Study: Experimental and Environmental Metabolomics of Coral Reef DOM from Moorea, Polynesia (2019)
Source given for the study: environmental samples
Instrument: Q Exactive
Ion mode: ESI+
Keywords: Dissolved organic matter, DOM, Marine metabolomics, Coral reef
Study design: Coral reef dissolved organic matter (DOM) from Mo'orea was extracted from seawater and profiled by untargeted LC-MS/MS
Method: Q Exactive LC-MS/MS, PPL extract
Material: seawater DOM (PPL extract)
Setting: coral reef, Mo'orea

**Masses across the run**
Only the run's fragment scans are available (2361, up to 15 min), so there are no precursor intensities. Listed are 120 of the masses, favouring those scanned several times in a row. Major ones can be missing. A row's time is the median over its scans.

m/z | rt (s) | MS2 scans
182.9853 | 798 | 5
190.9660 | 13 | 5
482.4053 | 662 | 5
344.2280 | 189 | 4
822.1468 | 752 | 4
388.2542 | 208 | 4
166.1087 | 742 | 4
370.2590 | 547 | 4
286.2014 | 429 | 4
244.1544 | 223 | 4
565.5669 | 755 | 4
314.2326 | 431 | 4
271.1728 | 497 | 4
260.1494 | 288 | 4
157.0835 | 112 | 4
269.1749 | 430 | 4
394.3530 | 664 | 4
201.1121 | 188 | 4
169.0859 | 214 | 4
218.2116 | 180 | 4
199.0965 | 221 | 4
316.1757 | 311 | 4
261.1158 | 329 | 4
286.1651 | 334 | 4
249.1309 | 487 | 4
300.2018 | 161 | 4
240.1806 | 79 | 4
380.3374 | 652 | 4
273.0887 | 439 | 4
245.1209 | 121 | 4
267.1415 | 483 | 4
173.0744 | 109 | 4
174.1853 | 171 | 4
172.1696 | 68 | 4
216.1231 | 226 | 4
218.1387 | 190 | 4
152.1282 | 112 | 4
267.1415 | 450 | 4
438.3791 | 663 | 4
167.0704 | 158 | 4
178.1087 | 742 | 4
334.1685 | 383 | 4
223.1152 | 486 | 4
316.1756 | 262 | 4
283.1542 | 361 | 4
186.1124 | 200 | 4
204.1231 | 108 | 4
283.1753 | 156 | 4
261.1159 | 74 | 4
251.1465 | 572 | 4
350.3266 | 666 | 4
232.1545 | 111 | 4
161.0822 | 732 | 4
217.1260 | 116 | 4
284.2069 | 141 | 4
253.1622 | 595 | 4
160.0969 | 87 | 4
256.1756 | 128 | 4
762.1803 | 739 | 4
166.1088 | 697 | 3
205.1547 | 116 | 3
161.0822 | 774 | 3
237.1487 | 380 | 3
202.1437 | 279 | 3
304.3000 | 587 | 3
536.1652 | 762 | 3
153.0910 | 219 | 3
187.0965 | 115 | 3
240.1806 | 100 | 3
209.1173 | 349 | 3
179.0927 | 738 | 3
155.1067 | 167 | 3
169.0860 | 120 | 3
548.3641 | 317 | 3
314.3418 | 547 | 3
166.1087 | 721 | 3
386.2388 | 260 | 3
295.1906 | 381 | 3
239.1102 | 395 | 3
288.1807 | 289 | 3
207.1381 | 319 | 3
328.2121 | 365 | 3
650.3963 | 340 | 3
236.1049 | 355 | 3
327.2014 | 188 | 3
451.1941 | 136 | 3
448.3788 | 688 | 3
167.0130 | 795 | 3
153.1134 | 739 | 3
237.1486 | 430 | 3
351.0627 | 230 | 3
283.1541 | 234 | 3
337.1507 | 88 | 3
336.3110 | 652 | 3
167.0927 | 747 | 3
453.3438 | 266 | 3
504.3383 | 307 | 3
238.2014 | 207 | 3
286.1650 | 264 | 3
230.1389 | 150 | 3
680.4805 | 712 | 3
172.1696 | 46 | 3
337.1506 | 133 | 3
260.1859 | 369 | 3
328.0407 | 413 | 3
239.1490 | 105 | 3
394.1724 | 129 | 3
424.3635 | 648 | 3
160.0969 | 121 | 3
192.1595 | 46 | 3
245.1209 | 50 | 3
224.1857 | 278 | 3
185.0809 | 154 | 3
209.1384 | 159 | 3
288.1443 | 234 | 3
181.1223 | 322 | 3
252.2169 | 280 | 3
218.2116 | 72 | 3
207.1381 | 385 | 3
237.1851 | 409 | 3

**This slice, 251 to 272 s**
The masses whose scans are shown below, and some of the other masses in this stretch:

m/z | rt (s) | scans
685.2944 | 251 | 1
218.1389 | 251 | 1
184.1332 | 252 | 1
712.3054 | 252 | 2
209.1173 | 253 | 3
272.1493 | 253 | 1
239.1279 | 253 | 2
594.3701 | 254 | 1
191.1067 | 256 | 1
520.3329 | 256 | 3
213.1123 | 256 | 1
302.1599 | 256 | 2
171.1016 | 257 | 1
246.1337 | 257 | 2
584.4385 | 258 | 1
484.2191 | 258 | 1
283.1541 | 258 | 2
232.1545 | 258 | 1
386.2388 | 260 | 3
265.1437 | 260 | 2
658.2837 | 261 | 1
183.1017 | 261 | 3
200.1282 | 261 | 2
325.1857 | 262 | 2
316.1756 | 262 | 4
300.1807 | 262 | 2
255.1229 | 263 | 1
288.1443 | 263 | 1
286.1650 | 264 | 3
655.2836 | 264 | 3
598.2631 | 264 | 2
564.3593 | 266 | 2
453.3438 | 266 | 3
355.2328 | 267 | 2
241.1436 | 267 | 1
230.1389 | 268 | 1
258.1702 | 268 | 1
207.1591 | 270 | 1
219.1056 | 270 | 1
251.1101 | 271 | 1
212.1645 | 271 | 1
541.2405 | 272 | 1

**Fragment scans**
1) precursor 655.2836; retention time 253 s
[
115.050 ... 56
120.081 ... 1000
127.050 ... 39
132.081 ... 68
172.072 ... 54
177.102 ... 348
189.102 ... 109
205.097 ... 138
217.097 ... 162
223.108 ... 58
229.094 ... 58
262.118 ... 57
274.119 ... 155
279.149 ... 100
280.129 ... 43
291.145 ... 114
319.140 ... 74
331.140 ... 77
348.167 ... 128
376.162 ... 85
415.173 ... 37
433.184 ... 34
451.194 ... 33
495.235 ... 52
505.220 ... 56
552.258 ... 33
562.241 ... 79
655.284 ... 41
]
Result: Ion C30H39N8O9+, likely [M+H]+ of C30H38N8O9; structure open. (p = 0.98). Likely class: Polypeptides.
Assigned peaks:
115.050 = C4H7N2O2+
120.081 = C8H10N+
132.081 = C9H10N+
172.072 = C6H10N3O3+
177.102 = C10H13N2O+
189.102 = C11H13N2O+
205.097 = C11H13N2O2+
217.097 = C12H13N2O2+
223.108 = C11H15N2O3+
262.118 = C13H16N3O3+
274.119 = C14H16N3O3+
279.149 = C18H19N2O+
280.129 = C13H18N3O4+
291.145 = C14H19N4O3+
319.140 = C15H19N4O4+
331.140 = C16H19N4O4+
348.167 = C16H22N5O4+
376.162 = C17H22N5O5+
505.220 = C26H29N6O5+ (loss of C4H10N2O4)
562.241 = C28H32N7O6+ (loss of C2H7NO3)
655.284 = C30H39N8O9+ (precursor)

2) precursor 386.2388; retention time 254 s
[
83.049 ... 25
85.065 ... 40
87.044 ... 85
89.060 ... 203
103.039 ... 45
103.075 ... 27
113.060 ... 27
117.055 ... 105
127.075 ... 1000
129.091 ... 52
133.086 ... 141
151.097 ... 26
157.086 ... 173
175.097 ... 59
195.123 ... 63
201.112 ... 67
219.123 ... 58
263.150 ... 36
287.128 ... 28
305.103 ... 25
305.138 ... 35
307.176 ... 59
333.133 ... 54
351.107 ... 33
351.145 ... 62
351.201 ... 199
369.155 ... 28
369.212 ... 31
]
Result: Ion C16H36NO9+, likely [M+NH4]+ of C16H32O9; structure open. (p = 0.97). Likely class: Organooxygen compounds.
Assigned peaks:
85.065 = C5H9O+
87.044 = C4H7O2+
89.060 = C4H9O2+
103.039 = C4H7O3+
117.055 = C5H9O3+
127.075 = C7H11O2+
129.091 = C7H13O2+
133.086 = C6H13O3+
157.086 = C8H13O3+
175.097 = C8H15O4+
195.123 = C8H19O5+ (loss of C8H17NO4)
201.112 = C10H17O4+
307.176 = C14H27O7+
351.201 = C16H31O8+ (loss of H2O + NH3)

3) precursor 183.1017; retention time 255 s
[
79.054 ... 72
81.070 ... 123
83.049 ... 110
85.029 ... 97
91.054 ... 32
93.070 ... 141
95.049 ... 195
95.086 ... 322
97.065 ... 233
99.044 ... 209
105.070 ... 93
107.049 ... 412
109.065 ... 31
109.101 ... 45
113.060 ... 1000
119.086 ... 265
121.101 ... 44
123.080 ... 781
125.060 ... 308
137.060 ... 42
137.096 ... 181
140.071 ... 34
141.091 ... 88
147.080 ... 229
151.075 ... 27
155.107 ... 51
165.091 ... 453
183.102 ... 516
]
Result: Composition C10H15O3+; not identified further. (p = 1.00).
Assigned peaks:
79.054 = C6H7+ (loss of C4H8O3)
81.070 = C6H9+ (loss of C4H6O3)
83.049 = C5H7O+ (loss of C5H8O2)
85.029 = C4H5O2+ (loss of C6H10O)
93.070 = C7H9+ (loss of C3H6O3)
95.049 = C6H7O+ (loss of C4H8O2)
95.086 = C7H11+ (loss of C3H4O3)
97.065 = C6H9O+ (loss of C4H6O2)
99.044 = C5H7O2+ (loss of C5H8O)
105.070 = C8H9+ (loss of C2H6O3)
107.049 = C7H7O+ (loss of C3H8O2)
109.101 = C8H13+ (loss of C2H2O3)
113.060 = C6H9O2+ (loss of C4H6O)
119.086 = C9H11+ (loss of CH2O2 + H2O)
121.101 = C9H13+ (loss of CH2O3)
123.080 = C8H11O+ (loss of C2H4O2)
125.060 = C7H9O2+ (loss of C3H6O)
137.060 = C8H9O2+ (loss of C2H6O)
137.096 = C9H13O+ (loss of CH2O2)
141.091 = C8H13O2+ (loss of C2H2O)
147.080 = C10H11O+ (loss of 2 H2O)
155.107 = C9H15O2+ (loss of CO)
165.091 = C10H13O2+ (loss of H2O)
183.102 = C10H15O3+ (precursor)

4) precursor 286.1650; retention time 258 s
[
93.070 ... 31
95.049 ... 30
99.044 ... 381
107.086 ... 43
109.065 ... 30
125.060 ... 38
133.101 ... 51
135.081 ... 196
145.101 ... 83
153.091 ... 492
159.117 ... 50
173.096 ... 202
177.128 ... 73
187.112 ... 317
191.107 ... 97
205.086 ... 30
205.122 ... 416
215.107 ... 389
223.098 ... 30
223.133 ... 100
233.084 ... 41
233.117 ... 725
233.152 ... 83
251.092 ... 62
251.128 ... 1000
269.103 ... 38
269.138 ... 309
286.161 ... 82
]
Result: Ion C14H24NO5+, likely [M+NH4]+ of C14H20O5; structure open. (p = 0.99).
Assigned peaks:
99.044 = C5H7O2+ (loss of C9H17NO3)
107.086 = C8H11+ (loss of C6H13NO5)
133.101 = C10H13+ (loss of C4H11NO5)
135.081 = C9H11O+ (loss of C5H13NO4)
145.101 = C11H13+
153.091 = C9H13O2+ (loss of C5H11NO3)
159.117 = C12H15+
173.096 = C12H13O+
177.128 = C12H17O+ (loss of C2H7NO4)
187.112 = C13H15O+
191.107 = C12H15O2+
205.122 = C13H17O2+
215.107 = C14H15O2+
223.133 = C13H19O3+ (loss of CH5NO2)
233.117 = C14H17O3+ (loss of 2 H2O + NH3)
251.128 = C14H19O4+ (loss of H2O + NH3)
269.138 = C14H21O5+ (loss of NH3)

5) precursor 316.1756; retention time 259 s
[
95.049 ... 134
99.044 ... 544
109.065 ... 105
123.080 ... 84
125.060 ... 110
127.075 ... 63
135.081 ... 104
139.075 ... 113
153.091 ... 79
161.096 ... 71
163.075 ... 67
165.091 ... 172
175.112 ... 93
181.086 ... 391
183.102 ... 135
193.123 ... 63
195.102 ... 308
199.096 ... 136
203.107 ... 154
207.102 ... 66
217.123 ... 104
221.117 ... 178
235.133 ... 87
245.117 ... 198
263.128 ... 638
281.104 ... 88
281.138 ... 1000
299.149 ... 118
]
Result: Ion C15H26NO6+, likely [M+NH4]+ of C15H22O6; structure open. (p = 0.98).
Assigned peaks:
95.049 = C6H7O+
99.044 = C5H7O2+
109.065 = C7H9O+
123.080 = C8H11O+ (loss of C7H15NO5)
125.060 = C7H9O2+ (loss of C8H17NO4)
127.075 = C7H11O2+ (loss of C8H15NO4)
135.081 = C9H11O+ (loss of C6H15NO5)
139.075 = C8H11O2+ (loss of C7H15NO4)
153.091 = C9H13O2+ (loss of C6H13NO4)
161.096 = C11H13O+
163.075 = C10H11O2+
165.091 = C10H13O2+ (loss of C5H13NO4)
175.112 = C12H15O+
181.086 = C10H13O3+ (loss of C5H13NO3)
183.102 = C10H15O3+ (loss of C5H11NO3)
193.123 = C12H17O2+ (loss of C3H9NO4)
195.102 = C11H15O3+ (loss of C4H11NO3)
199.096 = C10H15O4+ (loss of C5H11NO2)
203.107 = C13H15O2+
207.102 = C12H15O3+
217.123 = C14H17O2+
221.117 = C13H17O3+
235.133 = C14H19O3+
245.117 = C15H17O3+
263.128 = C15H19O4+ (loss of 2 H2O + NH3)
281.138 = C15H21O5+ (loss of H2O + NH3)
299.149 = C15H23O6+ (loss of NH3)

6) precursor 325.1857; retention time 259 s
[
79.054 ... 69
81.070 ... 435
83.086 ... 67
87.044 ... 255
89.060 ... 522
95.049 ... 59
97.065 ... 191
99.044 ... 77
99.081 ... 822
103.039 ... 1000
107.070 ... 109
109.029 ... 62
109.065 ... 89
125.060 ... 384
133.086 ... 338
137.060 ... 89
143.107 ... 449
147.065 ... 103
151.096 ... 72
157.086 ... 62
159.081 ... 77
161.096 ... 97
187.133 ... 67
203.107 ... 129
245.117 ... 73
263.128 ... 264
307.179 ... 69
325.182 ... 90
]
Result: Ion C14H29O8+, likely [M+H]+ of C14H28O8; structure open. (p = 0.95). Likely class: Carboxylic acids and derivatives.
Assigned peaks:
79.054 = C6H7+
81.070 = C6H9+
83.086 = C6H11+
87.044 = C4H7O2+
89.060 = C4H9O2+
95.049 = C6H7O+
97.065 = C6H9O+
99.044 = C5H7O2+
99.081 = C6H11O+
103.039 = C4H7O3+
107.070 = C4H11O3+
109.029 = C6H5O2+
109.065 = C7H9O+
125.060 = C7H9O2+
133.086 = C6H13O3+ (loss of C8H16O5)
137.060 = C8H9O2+
143.107 = C8H15O2+ (loss of C6H14O6)
147.065 = C6H11O4+ (loss of C8H18O4)
151.096 = C6H15O4+ (loss of C8H14O4)
157.086 = C8H13O3+
159.081 = C11H11O+
161.096 = C11H13O+
187.133 = C10H19O3+ (loss of C4H10O5)

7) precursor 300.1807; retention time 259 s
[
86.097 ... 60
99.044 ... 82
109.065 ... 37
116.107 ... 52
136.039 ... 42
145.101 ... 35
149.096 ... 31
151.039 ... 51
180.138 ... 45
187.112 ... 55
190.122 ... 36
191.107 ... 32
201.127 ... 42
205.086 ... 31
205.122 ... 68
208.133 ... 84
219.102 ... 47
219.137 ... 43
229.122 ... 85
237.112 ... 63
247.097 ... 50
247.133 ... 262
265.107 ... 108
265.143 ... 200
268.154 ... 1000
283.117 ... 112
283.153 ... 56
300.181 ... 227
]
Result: Composition C15H26NO5+; not identified further. (p = 1.00).
Assigned peaks:
86.097 = C5H12N+
99.044 = C5H7O2+
116.107 = C6H14NO+ (loss of C9H12O4)
136.039 = C7H6NO2+
151.039 = C8H7O3+
180.138 = C11H18NO+ (loss of C4H8O4)
187.112 = C13H15O+
201.127 = C14H17O+
205.122 = C13H17O2+
208.133 = C12H18NO2+ (loss of C3H8O3)
219.102 = C13H15O3+
219.137 = C14H19O2+
229.122 = C15H17O2+
237.112 = C13H17O4+
247.133 = C15H19O3+ (loss of 2 H2O + NH3)
265.143 = C15H21O4+ (loss of H2O + NH3)
268.154 = C14H22NO4+ (loss of CH4O)
283.153 = C15H23O5+ (loss of NH3)
300.181 = C15H26NO5+ (precursor)

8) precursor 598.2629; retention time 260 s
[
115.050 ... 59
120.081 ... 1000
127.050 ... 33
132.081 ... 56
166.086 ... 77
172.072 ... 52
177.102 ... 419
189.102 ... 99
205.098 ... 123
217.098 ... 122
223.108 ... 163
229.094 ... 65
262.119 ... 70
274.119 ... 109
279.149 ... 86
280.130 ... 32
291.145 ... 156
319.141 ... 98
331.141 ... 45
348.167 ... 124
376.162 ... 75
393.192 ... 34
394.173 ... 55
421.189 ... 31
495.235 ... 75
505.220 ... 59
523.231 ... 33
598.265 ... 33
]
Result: Ion C28H36N7O8+, likely [M+H]+ of C28H35N7O8; structure open. (p = 0.94). Likely class: Polypeptides.
Assigned peaks:
115.050 = C4H7N2O2+
120.081 = C8H10N+
132.081 = C9H10N+
166.086 = C9H12NO2+
172.072 = C6H10N3O3+
177.102 = C10H13N2O+
189.102 = C11H13N2O+
205.098 = C11H13N2O2+
217.098 = C12H13N2O2+
223.108 = C11H15N2O3+
229.094 = C8H13N4O4+
262.119 = C13H16N3O3+
274.119 = C14H16N3O3+
279.149 = C18H19N2O+
291.145 = C14H19N4O3+
319.141 = C15H19N4O4+
331.141 = C16H19N4O4+
348.167 = C16H22N5O4+
376.162 = C17H22N5O5+
394.173 = C17H24N5O6+
495.235 = C25H31N6O5+ (loss of C3H5NO3)
505.220 = C26H29N6O5+ (loss of C2H7NO3)
598.265 = C28H36N7O8+ (precursor)

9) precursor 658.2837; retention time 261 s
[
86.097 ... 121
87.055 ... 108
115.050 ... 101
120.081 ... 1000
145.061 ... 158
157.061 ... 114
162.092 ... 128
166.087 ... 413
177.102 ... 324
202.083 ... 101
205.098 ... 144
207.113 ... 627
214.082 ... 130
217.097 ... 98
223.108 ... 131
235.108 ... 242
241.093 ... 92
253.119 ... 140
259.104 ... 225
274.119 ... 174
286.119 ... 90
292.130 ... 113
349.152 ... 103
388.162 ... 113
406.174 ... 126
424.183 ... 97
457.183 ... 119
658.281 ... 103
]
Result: Ion C30H40N7O10+, likely [M+H]+ of C30H39N7O10; structure open. (p = 0.73).
Assigned peaks:
86.097 = C5H12N+
87.055 = C3H7N2O+
115.050 = C4H7N2O2+
120.081 = C8H10N+
145.061 = C5H9N2O3+
157.061 = C6H9N2O3+
162.092 = C10H12NO+
166.087 = C9H12NO2+
177.102 = C10H13N2O+
205.098 = C11H13N2O2+
207.113 = C11H15N2O2+
214.082 = C8H12N3O4+
217.097 = C12H13N2O2+
223.108 = C11H15N2O3+
235.108 = C12H15N2O3+
241.093 = C9H13N4O4+
253.119 = C12H17N2O4+
259.104 = C9H15N4O5+
274.119 = C14H16N3O3+
286.119 = C15H16N3O3+
349.152 = C16H21N4O5+
424.183 = C18H26N5O7+
658.281 = C30H40N7O10+ (precursor)

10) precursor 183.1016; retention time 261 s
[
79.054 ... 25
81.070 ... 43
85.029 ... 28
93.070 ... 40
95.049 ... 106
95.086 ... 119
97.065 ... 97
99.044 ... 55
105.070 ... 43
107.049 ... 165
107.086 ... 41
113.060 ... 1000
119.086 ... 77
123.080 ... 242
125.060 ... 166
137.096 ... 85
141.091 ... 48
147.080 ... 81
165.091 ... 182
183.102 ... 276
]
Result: Composition C10H15O3+; not identified further. (p = 1.00).
Assigned peaks:
81.070 = C6H9+ (loss of C4H6O3)
93.070 = C7H9+ (loss of C3H6O3)
95.049 = C6H7O+ (loss of C4H8O2)
95.086 = C7H11+ (loss of C3H4O3)
97.065 = C6H9O+ (loss of C4H6O2)
99.044 = C5H7O2+ (loss of C5H8O)
105.070 = C8H9+ (loss of C2H6O3)
107.049 = C7H7O+ (loss of C3H8O2)
107.086 = C8H11+ (loss of C2H4O3)
113.060 = C6H9O2+ (loss of C4H6O)
119.086 = C9H11+ (loss of CH2O2 + H2O)
123.080 = C8H11O+ (loss of C2H4O2)
125.060 = C7H9O2+ (loss of C3H6O)
137.096 = C9H13O+ (loss of CH2O2)
141.091 = C8H13O2+ (loss of C2H2O)
147.080 = C10H11O+ (loss of 2 H2O)
165.091 = C10H13O2+ (loss of H2O)
183.102 = C10H15O3+ (precursor)

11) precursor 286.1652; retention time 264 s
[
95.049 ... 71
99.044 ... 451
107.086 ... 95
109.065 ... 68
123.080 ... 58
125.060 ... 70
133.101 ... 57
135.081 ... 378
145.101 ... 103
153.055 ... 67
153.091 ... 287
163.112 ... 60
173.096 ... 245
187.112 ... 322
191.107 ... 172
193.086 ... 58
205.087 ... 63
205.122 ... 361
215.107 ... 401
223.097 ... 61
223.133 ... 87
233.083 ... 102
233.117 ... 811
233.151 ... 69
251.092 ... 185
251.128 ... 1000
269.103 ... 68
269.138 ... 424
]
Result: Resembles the [M+NH4]+ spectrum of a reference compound (C=C1C(=O)OC2C1CCC(C)C1(CCC(=O)O1)C2(C)O, m/z 298.1649); the precursor differs by -C. Formula C14H20O5, [M+NH4]+. The scaffold is a hypothesis.
Assigned peaks:
95.049 = C6H7O+ (loss of C8H17NO4)
99.044 = C5H7O2+ (loss of C9H17NO3)
107.086 = C8H11+ (loss of C6H13NO5)
125.060 = C7H9O2+ (loss of C7H15NO3)
133.101 = C10H13+ (loss of C4H11NO5)
135.081 = C9H11O+ (loss of C5H13NO4)
145.101 = C11H13+
153.091 = C9H13O2+ (loss of C5H11NO3)
163.112 = C11H15O+ (loss of C3H9NO4)
173.096 = C12H13O+
187.112 = C13H15O+
191.107 = C12H15O2+
205.122 = C13H17O2+
215.107 = C14H15O2+
223.133 = C13H19O3+ (loss of CH5NO2)
233.117 = C14H17O3+ (loss of 2 H2O + NH3)
251.128 = C14H19O4+ (loss of H2O + NH3)
269.138 = C14H21O5+ (loss of NH3)

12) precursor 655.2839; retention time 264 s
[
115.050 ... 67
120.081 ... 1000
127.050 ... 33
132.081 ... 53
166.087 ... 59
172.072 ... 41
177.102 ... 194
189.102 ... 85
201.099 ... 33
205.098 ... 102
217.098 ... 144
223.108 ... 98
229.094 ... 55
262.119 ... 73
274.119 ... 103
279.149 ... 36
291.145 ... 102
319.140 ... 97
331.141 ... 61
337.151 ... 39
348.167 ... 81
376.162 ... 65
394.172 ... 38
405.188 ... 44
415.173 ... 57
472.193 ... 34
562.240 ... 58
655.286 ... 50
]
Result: Ion C30H39N8O9+, likely [M+H]+ of C30H38N8O9; structure open. (p = 0.98). Likely class: Polypeptides.
Assigned peaks:
115.050 = C4H7N2O2+
120.081 = C8H10N+
132.081 = C9H10N+
166.087 = C9H12NO2+
172.072 = C6H10N3O3+
177.102 = C10H13N2O+
189.102 = C11H13N2O+
205.098 = C11H13N2O2+
217.098 = C12H13N2O2+
223.108 = C11H15N2O3+
262.119 = C13H16N3O3+
274.119 = C14H16N3O3+
291.145 = C14H19N4O3+
348.167 = C16H22N5O4+
376.162 = C17H22N5O5+
415.173 = C19H23N6O5+
562.240 = C28H32N7O6+ (loss of C2H7NO3)
655.286 = C30H39N8O9+ (precursor)

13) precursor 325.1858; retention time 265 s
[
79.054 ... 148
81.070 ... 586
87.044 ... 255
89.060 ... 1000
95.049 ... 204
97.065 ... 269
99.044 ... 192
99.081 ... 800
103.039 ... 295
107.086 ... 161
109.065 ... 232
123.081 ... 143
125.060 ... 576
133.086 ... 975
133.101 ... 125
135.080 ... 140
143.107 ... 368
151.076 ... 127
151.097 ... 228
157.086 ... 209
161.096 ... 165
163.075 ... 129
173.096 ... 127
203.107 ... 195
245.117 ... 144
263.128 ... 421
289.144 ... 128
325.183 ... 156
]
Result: Ion C14H29O8+, likely [M+H]+ of C14H28O8; structure open. (p = 0.71).
Assigned peaks:
79.054 = C6H7+
81.070 = C6H9+
87.044 = C4H7O2+
89.060 = C4H9O2+
95.049 = C6H7O+
97.065 = C6H9O+
99.044 = C5H7O2+
99.081 = C6H11O+
103.039 = C4H7O3+
107.086 = C8H11+
109.065 = C7H9O+
123.081 = C8H11O+
125.060 = C7H9O2+
133.086 = C6H13O3+ (loss of C8H16O5)
133.101 = C10H13+
135.080 = C9H11O+
143.107 = C8H15O2+ (loss of C6H14O6)
151.076 = C9H11O2+
151.097 = C6H15O4+ (loss of C8H14O4)
157.086 = C8H13O3+
161.096 = C11H13O+
163.075 = C10H11O2+
173.096 = C12H13O+
325.183 = C14H29O8+ (precursor)

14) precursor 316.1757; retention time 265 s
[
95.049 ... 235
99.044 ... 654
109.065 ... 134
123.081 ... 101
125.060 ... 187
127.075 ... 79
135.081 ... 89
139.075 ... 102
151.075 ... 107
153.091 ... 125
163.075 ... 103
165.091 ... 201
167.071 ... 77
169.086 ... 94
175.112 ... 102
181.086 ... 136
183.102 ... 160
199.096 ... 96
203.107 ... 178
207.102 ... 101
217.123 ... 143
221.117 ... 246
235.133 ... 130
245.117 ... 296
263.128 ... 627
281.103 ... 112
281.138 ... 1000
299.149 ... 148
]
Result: Ion C15H26NO6+, likely [M+NH4]+ of C15H22O6; structure open. (p = 0.96).
Assigned peaks:
95.049 = C6H7O+
99.044 = C5H7O2+
109.065 = C7H9O+
123.081 = C8H11O+ (loss of C7H15NO5)
125.060 = C7H9O2+ (loss of C8H17NO4)
127.075 = C7H11O2+ (loss of C8H15NO4)
135.081 = C9H11O+ (loss of C6H15NO5)
139.075 = C8H11O2+ (loss of C7H15NO4)
151.075 = C9H11O2+ (loss of C6H15NO4)
153.091 = C9H13O2+ (loss of C6H13NO4)
163.075 = C10H11O2+
165.091 = C10H13O2+ (loss of C5H13NO4)
167.071 = C9H11O3+ (loss of C6H15NO3)
169.086 = C9H13O3+ (loss of C6H13NO3)
175.112 = C12H15O+
181.086 = C10H13O3+ (loss of C5H13NO3)
183.102 = C10H15O3+ (loss of C5H11NO3)
199.096 = C10H15O4+ (loss of C5H11NO2)
203.107 = C13H15O2+
207.102 = C12H15O3+
217.123 = C14H17O2+
221.117 = C13H17O3+
235.133 = C14H19O3+
245.117 = C15H17O3+
263.128 = C15H19O4+ (loss of 2 H2O + NH3)
281.138 = C15H21O5+ (loss of H2O + NH3)
299.149 = C15H23O6+ (loss of NH3)

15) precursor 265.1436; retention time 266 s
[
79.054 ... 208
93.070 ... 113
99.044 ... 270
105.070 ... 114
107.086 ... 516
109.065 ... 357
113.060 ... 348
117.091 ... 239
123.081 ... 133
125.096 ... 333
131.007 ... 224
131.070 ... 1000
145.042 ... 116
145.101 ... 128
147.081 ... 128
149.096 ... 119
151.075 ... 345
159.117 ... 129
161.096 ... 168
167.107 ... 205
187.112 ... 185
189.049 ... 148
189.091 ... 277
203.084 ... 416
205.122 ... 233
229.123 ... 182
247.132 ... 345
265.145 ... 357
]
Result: Composition C15H21O4+; not identified further. (p = 1.00).
Assigned peaks:
79.054 = C6H7+ (loss of C9H14O4)
93.070 = C7H9+ (loss of C8H12O4)
99.044 = C5H7O2+ (loss of C10H14O2)
105.070 = C8H9+ (loss of C7H12O4)
107.086 = C8H11+ (loss of C7H10O4)
109.065 = C7H9O+ (loss of C8H12O3)
113.060 = C6H9O2+ (loss of C9H12O2)
117.091 = C6H13O2+ (loss of C9H8O2)
123.081 = C8H11O+ (loss of C7H10O3)
125.096 = C8H13O+ (loss of C7H8O3)
131.070 = C6H11O3+ (loss of C9H10O)
145.101 = C11H13+ (loss of C4H8O4)
147.081 = C10H11O+ (loss of C5H10O3)
149.096 = C10H13O+ (loss of C5H8O3)
151.075 = C9H11O2+ (loss of C6H10O2)
159.117 = C12H15+ (loss of C3H6O4)
161.096 = C11H13O+ (loss of C4H8O3)
167.107 = C10H15O2+ (loss of C5H6O2)
187.112 = C13H15O+ (loss of C2H6O3)
189.091 = C12H13O2+ (loss of C3H8O2)
205.122 = C13H17O2+ (loss of C2H4O2)
229.123 = C15H17O2+ (loss of 2 H2O)
265.145 = C15H21O4+ (precursor)

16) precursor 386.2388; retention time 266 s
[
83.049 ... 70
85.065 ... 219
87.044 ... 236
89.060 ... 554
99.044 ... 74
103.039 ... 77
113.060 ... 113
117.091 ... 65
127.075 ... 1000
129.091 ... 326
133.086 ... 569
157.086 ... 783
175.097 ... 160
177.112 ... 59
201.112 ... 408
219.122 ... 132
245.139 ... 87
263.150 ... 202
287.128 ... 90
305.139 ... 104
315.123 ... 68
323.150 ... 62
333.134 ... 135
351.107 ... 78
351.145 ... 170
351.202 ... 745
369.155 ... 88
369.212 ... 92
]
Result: Ion C16H36NO9+, likely [M+NH4]+ of C16H32O9; structure open. (p = 0.98). Likely class: Organooxygen compounds.
Assigned peaks:
83.049 = C5H7O+
85.065 = C5H9O+
87.044 = C4H7O2+
89.060 = C4H9O2+
99.044 = C5H7O2+
103.039 = C4H7O3+
113.060 = C6H9O2+
117.091 = C6H13O2+
127.075 = C7H11O2+
129.091 = C7H13O2+
133.086 = C6H13O3+
157.086 = C8H13O3+
175.097 = C8H15O4+
177.112 = C8H17O4+
201.112 = C10H17O4+
351.202 = C16H31O8+ (loss of H2O + NH3)
369.212 = C16H33O9+ (loss of NH3)

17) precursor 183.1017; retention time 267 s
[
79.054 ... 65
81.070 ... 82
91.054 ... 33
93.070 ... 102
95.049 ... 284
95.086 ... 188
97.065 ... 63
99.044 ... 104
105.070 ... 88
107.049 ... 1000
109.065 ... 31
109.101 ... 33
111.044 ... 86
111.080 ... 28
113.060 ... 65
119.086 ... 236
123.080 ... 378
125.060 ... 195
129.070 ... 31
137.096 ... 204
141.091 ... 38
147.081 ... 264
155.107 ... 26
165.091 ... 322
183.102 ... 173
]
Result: Composition C10H15O3+; not identified further. (p = 1.00).
Assigned peaks:
79.054 = C6H7+ (loss of C4H8O3)
81.070 = C6H9+ (loss of C4H6O3)
93.070 = C7H9+ (loss of C3H6O3)
95.049 = C6H7O+ (loss of C4H8O2)
95.086 = C7H11+ (loss of C3H4O3)
97.065 = C6H9O+ (loss of C4H6O2)
99.044 = C5H7O2+ (loss of C5H8O)
105.070 = C8H9+ (loss of C2H6O3)
107.049 = C7H7O+ (loss of C3H8O2)
111.044 = C6H7O2+ (loss of C4H8O)
113.060 = C6H9O2+ (loss of C4H6O)
119.086 = C9H11+ (loss of CH2O2 + H2O)
123.080 = C8H11O+ (loss of C2H4O2)
125.060 = C7H9O2+ (loss of C3H6O)
137.096 = C9H13O+ (loss of CH2O2)
147.081 = C10H11O+ (loss of 2 H2O)
165.091 = C10H13O2+ (loss of H2O)
183.102 = C10H15O3+ (precursor)

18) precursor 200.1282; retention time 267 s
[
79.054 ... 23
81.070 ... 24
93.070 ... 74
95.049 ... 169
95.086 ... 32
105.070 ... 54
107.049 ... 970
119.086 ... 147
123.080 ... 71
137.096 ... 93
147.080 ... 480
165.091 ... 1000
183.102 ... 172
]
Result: Composition C10H18NO3+; not identified further. (p = 1.00).
Assigned peaks:
93.070 = C7H9+ (loss of C3H9NO3)
95.049 = C6H7O+ (loss of C4H11NO2)
105.070 = C8H9+
107.049 = C7H7O+
119.086 = C9H11+
123.080 = C8H11O+ (loss of C2H7NO2)
137.096 = C9H13O+ (loss of CH5NO2)
147.080 = C10H11O+ (loss of 2 H2O + NH3)
165.091 = C10H13O2+ (loss of H2O + NH3)
183.102 = C10H15O3+ (loss of NH3)

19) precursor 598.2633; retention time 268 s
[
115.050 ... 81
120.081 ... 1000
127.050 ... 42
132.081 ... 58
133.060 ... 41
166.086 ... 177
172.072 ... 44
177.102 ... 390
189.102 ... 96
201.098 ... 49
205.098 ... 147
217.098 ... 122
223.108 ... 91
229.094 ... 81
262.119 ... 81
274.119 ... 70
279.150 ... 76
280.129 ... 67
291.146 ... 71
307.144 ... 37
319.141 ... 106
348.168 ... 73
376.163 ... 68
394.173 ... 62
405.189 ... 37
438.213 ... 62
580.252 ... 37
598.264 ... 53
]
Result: Ion C28H36N7O8+, likely [M+H]+ of C28H35N7O8; structure open. (p = 0.92). Likely class: Polypeptides.
Assigned peaks:
115.050 = C4H7N2O2+
120.081 = C8H10N+
127.050 = C5H7N2O2+
132.081 = C9H10N+
133.060 = C4H9N2O3+
166.086 = C9H12NO2+
172.072 = C6H10N3O3+
177.102 = C10H13N2O+
189.102 = C11H13N2O+
201.098 = C7H13N4O3+
205.098 = C11H13N2O2+
217.098 = C12H13N2O2+
223.108 = C11H15N2O3+
229.094 = C8H13N4O4+
262.119 = C13H16N3O3+
274.119 = C14H16N3O3+
279.150 = C18H19N2O+
280.129 = C13H18N3O4+
291.146 = C14H19N4O3+
319.141 = C15H19N4O4+
348.168 = C16H22N5O4+
394.173 = C17H24N5O6+
598.264 = C28H36N7O8+ (precursor)

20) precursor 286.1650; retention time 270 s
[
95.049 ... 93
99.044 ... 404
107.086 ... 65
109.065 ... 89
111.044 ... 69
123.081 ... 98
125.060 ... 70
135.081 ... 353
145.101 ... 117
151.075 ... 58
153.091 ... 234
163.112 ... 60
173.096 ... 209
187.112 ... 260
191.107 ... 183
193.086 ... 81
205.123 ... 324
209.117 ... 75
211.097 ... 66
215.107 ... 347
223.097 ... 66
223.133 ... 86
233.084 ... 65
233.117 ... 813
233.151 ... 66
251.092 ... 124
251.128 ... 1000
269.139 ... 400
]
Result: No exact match. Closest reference: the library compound, C=C1C(=O)OC2C1CCC(C)C1(CCC(=O)O1)C2(C)O ([M+NH4]+ 298.1649), shifted by -12.0000 (-C). Ion C14H24NO5+, neutral C14H20O5. The scaffold is a hypothesis.
Assigned peaks:
95.049 = C6H7O+ (loss of C8H17NO4)
99.044 = C5H7O2+ (loss of C9H17NO3)
107.086 = C8H11+ (loss of C6H13NO5)
125.060 = C7H9O2+ (loss of C7H15NO3)
135.081 = C9H11O+ (loss of C5H13NO4)
145.101 = C11H13+
153.091 = C9H13O2+ (loss of C5H11NO3)
163.112 = C11H15O+ (loss of C3H9NO4)
173.096 = C12H13O+
187.112 = C13H15O+
191.107 = C12H15O2+
205.123 = C13H17O2+
209.117 = C12H17O3+ (loss of C2H7NO2)
215.107 = C14H15O2+
223.133 = C13H19O3+ (loss of CH5NO2)
233.117 = C14H17O3+ (loss of 2 H2O + NH3)
251.128 = C14H19O4+ (loss of H2O + NH3)
269.139 = C14H21O5+ (loss of NH3)

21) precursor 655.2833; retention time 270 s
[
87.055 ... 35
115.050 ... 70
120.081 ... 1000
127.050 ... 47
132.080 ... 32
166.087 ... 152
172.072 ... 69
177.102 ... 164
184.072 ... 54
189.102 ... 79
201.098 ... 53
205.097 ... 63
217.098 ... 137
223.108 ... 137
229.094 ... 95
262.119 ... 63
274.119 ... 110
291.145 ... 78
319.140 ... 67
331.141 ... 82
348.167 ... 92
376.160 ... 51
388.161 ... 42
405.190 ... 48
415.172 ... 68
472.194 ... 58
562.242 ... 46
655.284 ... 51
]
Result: Ion C30H39N8O9+, likely [M+H]+ of C30H38N8O9; structure open. (p = 0.97). Likely class: Polypeptides.
Assigned peaks:
115.050 = C4H7N2O2+
120.081 = C8H10N+
127.050 = C5H7N2O2+
166.087 = C9H12NO2+
172.072 = C6H10N3O3+
177.102 = C10H13N2O+
184.072 = C7H10N3O3+
189.102 = C11H13N2O+
201.098 = C7H13N4O3+
205.097 = C11H13N2O2+
217.098 = C12H13N2O2+
223.108 = C11H15N2O3+
262.119 = C13H16N3O3+
274.119 = C14H16N3O3+
291.145 = C14H19N4O3+
319.140 = C15H19N4O4+
348.167 = C16H22N5O4+
376.160 = C16H26NO9+
472.194 = C21H26N7O6+ (loss of C9H13NO3)
562.242 = C28H32N7O6+ (loss of C2H7NO3)
655.284 = C30H39N8O9+ (precursor)

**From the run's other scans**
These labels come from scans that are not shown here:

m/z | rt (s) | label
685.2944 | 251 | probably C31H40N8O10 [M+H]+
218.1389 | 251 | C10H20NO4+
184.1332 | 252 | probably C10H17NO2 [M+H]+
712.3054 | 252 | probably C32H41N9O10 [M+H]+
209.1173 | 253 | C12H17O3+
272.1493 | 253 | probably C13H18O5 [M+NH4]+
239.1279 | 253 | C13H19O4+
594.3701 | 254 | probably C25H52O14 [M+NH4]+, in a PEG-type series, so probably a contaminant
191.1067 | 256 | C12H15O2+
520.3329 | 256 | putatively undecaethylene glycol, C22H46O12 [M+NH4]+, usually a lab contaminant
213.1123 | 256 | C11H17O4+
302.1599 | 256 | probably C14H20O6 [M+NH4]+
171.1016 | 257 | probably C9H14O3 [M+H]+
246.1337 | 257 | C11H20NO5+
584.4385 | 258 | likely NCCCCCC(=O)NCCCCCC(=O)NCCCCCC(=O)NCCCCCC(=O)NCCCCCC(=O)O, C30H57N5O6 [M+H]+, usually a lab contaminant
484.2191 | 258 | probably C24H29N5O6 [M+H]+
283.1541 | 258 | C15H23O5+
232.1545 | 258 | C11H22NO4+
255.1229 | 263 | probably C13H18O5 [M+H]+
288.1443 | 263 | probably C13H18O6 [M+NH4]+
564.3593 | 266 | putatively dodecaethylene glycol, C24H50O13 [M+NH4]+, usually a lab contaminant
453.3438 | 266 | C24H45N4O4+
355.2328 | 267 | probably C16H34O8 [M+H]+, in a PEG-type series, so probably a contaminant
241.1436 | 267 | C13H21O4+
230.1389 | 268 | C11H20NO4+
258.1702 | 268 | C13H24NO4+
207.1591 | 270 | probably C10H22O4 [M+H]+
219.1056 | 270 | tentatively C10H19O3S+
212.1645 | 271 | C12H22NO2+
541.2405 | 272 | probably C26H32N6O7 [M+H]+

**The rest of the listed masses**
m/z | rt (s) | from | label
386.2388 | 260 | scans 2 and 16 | probably C16H32O9 [M+NH4]+, in a PEG-type series, so probably a contaminant
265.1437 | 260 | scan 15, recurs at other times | C15H21O4+ (perhaps background, or a peak's tail)
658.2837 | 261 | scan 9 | probably C30H39N7O10 [M+H]+
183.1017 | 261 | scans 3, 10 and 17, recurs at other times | C10H15O3+ (perhaps background, or a peak's tail)
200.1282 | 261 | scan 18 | C10H18NO3+
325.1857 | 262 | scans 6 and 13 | probably C14H28O8 [M+H]+
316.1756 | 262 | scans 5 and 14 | probably C15H22O6 [M+NH4]+
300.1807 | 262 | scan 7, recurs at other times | C15H26NO5+ (perhaps background, or a peak's tail)
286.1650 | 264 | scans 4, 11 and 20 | probably C14H20O5 [M+NH4]+
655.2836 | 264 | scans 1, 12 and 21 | probably C30H38N8O9 [M+H]+
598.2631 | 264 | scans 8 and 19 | probably C28H35N7O8 [M+H]+
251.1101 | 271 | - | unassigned